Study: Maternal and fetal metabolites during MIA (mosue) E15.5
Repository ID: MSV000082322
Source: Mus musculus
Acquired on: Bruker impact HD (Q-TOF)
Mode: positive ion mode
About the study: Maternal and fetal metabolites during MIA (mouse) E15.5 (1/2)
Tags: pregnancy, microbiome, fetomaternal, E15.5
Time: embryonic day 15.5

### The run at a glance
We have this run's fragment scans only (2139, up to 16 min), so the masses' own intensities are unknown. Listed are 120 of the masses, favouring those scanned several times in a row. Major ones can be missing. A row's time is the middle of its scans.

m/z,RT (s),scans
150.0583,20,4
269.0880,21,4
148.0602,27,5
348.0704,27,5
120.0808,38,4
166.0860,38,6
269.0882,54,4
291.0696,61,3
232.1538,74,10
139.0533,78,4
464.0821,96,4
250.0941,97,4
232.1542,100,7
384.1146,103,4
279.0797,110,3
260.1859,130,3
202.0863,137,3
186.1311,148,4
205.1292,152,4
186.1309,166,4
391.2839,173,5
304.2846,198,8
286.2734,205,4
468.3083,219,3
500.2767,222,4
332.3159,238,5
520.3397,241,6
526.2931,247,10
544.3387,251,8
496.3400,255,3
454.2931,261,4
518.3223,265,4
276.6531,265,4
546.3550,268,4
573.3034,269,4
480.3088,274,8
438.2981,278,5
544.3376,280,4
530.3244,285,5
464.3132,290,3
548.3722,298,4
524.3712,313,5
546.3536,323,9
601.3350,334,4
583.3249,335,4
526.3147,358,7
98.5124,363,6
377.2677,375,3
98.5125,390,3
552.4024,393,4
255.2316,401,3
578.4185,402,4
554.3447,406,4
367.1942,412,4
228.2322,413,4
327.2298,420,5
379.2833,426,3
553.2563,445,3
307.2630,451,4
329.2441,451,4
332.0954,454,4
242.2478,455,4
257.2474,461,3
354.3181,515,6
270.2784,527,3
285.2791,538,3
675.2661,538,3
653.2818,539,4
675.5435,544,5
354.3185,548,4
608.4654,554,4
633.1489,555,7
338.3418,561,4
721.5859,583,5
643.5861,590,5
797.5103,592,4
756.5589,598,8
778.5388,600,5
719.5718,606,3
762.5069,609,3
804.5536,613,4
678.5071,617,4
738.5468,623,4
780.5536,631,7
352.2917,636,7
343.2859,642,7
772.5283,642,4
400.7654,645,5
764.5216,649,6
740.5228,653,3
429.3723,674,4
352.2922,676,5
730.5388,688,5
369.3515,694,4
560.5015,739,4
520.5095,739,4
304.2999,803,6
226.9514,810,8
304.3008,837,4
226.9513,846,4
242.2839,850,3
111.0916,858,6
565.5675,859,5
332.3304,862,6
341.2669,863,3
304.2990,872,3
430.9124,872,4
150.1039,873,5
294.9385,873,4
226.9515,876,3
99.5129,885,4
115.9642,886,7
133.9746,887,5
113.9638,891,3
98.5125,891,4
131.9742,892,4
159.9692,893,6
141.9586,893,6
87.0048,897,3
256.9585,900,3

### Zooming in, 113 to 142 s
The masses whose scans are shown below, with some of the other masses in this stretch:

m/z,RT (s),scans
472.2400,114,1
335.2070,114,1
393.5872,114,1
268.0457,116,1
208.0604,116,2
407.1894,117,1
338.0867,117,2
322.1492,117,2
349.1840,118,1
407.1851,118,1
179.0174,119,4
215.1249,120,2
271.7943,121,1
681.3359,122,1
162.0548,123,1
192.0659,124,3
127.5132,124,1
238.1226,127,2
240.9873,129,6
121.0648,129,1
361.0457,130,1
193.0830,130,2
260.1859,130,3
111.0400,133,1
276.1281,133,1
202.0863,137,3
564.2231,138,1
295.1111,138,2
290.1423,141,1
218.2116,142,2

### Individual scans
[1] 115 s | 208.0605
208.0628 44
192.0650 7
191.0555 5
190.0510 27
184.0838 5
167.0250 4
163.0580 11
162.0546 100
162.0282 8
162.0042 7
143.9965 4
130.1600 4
Mass differences fit CH2O2 to 162.0546. Tentative composition C10H10NO4+. This spectrum alone may not be enough to confirm it.

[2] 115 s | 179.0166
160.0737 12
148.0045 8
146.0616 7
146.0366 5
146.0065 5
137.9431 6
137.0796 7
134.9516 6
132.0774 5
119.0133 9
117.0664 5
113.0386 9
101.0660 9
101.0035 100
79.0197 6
Tentative composition C4H12NaO2S2+. This spectrum alone may not be enough to confirm it.

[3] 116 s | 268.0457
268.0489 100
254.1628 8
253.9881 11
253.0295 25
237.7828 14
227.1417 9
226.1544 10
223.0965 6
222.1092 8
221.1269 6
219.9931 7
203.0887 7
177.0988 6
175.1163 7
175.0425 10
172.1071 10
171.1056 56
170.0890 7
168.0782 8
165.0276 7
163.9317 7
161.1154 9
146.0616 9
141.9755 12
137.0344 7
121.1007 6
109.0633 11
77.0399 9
No annotation.

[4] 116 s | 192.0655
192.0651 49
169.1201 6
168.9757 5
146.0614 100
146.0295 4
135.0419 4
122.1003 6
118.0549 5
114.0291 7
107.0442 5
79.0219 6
Tentative composition C10H10NO3+.

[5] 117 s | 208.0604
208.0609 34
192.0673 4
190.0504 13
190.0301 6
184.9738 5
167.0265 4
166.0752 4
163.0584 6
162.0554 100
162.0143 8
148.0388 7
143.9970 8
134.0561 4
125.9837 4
Mass differences fit H2O to 190.0504, CH2O2 to 162.0554. Tentative composition C10H10NO4+. This spectrum alone may not be enough to confirm it.
Possible structures for C10H9NO4 [M+H]+ (probability):
  2-(6-hydroxy-2-oxo-1,3-dihydroindol-3-yl)acetic acid, O=C(O)CC1C(=O)Nc2cc(O)ccc21: 12%
  2-(5-hydroxy-2-oxo-1,3-dihydroindol-3-yl)acetic acid, O=C(O)CC1C(=O)Nc2ccc(O)cc21 (in silico): 5%
  not listed: 83%

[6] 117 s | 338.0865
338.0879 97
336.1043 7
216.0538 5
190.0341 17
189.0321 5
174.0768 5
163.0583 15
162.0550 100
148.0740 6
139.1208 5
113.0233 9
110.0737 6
Mass differences fit C6H8O6 to 162.0550. Fragment formulas: 190.0341 C6H8NO6+, 162.0550 C9H8NO2+. Tentative composition C15H16NO8+.

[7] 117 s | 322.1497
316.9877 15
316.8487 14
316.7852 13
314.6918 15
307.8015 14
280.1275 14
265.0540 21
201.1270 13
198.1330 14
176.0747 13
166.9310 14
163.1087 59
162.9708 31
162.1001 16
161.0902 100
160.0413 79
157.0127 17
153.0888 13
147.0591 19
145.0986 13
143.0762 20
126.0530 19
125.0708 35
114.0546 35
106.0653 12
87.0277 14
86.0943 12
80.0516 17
Fragments with one fitting formula: 125.0708 C6H9N2O+, 114.0546 C5H8NO2+, 106.0653 C7H8N+.

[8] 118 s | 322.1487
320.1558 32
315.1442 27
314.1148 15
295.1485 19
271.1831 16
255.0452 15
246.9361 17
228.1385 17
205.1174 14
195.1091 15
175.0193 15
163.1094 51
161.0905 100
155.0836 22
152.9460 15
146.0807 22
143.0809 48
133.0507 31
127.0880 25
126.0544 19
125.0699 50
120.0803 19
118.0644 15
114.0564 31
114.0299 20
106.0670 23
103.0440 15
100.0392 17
Fragments with one fitting formula: 161.0905 C6H13N2O3+, 146.0807 C6H12NO3+, 120.0803 C8H10N+, 118.0644 C8H8N+, 100.0392 C4H6NO2+.

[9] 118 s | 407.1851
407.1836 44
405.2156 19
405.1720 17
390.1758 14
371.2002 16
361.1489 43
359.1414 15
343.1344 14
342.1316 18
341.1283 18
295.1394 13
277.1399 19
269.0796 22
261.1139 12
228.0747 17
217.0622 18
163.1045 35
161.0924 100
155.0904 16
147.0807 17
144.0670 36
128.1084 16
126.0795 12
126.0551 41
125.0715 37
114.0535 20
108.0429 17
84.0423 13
Fragments with one fitting formula: 126.0551 C6H8NO2+, 125.0715 C6H9N2O+.

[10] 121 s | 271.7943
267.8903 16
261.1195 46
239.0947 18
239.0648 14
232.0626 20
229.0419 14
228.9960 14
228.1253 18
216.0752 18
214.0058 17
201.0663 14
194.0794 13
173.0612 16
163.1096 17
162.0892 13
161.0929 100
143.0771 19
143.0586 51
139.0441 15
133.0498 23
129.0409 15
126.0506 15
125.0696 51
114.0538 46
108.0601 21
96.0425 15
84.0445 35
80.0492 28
No annotation.

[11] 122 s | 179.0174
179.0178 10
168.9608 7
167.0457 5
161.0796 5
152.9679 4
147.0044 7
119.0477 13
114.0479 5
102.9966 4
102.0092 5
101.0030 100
Tentative composition C4H12NaO2S2+. This spectrum alone may not be enough to confirm it.

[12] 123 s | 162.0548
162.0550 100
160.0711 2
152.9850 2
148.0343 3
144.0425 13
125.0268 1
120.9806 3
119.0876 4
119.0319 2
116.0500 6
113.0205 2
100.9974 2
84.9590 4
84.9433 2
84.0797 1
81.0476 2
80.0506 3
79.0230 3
Mass differences fit CH2O2 to 116.0500. C9H8NO2+; most likely C9H7NO2 as [M+H]+. No structure assigned.

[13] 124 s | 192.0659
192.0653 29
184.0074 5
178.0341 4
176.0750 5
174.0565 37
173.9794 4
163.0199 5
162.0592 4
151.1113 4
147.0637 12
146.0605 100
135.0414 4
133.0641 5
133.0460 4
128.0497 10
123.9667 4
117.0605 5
Mass differences fit CH2O2 to 146.0605. C10H10NO3+; most likely C10H9NO3 as [M+H]+. No structure assigned. This scan alone may not settle the call.
Possible structures for C10H9NO3 [M+H]+ (probability):
  5-hydroxyindole-3-acetic acid, O=C(O)Cc1c[nH]c2ccc(O)cc12: 12%
  not listed: 88%

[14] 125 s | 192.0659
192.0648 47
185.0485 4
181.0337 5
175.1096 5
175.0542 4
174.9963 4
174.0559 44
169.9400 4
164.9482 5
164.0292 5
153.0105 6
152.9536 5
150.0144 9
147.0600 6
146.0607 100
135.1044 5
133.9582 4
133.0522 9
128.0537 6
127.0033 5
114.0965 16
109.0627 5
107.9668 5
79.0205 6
Mass differences fit H2O to 174.0559, CH2O2 to 146.0607. Tentative composition C10H10NO3+. This scan alone may not settle the call.

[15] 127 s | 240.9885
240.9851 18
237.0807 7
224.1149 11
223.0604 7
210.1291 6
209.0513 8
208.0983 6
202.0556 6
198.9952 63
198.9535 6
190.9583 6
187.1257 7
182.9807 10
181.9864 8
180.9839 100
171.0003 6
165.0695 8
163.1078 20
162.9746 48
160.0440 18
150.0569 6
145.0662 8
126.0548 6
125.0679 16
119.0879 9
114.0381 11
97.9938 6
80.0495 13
Unassigned.

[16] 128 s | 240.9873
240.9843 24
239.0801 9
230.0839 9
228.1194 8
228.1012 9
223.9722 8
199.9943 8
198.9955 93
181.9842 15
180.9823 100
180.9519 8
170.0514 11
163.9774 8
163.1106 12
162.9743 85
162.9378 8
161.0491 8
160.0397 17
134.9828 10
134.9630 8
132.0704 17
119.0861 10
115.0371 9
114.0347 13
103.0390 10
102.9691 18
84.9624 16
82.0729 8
Unknown.

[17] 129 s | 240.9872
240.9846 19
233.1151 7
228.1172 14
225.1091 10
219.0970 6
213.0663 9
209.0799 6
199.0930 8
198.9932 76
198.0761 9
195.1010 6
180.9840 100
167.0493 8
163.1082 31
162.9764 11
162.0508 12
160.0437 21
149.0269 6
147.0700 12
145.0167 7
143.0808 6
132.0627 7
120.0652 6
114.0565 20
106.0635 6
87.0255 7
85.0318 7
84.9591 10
Unknown.

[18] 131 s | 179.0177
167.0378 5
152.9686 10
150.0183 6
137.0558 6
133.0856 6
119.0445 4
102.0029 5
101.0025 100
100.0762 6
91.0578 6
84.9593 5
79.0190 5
Tentative composition C4H12NaO2S2+. This spectrum alone may not be enough to confirm it.

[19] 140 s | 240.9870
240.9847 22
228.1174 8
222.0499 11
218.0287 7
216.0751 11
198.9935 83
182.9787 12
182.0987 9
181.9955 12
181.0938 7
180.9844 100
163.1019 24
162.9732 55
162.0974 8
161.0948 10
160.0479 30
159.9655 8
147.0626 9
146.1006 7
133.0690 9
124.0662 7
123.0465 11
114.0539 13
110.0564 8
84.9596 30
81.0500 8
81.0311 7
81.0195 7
Unassigned.

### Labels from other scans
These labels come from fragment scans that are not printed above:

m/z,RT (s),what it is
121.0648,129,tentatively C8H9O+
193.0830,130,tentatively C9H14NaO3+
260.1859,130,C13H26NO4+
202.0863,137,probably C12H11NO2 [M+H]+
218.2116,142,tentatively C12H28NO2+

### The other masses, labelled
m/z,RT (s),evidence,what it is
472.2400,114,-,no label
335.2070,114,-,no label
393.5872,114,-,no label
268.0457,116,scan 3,no label
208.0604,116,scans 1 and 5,tentatively C10H10NO4+
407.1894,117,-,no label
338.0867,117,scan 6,tentatively C15H16NO8+
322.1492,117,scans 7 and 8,no label
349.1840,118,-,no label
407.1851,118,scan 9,no label
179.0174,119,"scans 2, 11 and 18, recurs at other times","tentatively C4H12NaO2S2+ (perhaps background, or a peak's tail)"
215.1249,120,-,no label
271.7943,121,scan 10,no label
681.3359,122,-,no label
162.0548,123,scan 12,probably C9H7NO2 [M+H]+
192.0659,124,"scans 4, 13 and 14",probably C10H9NO3 [M+H]+
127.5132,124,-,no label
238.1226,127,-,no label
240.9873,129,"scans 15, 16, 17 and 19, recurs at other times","no label (perhaps background, or a peak's tail)"
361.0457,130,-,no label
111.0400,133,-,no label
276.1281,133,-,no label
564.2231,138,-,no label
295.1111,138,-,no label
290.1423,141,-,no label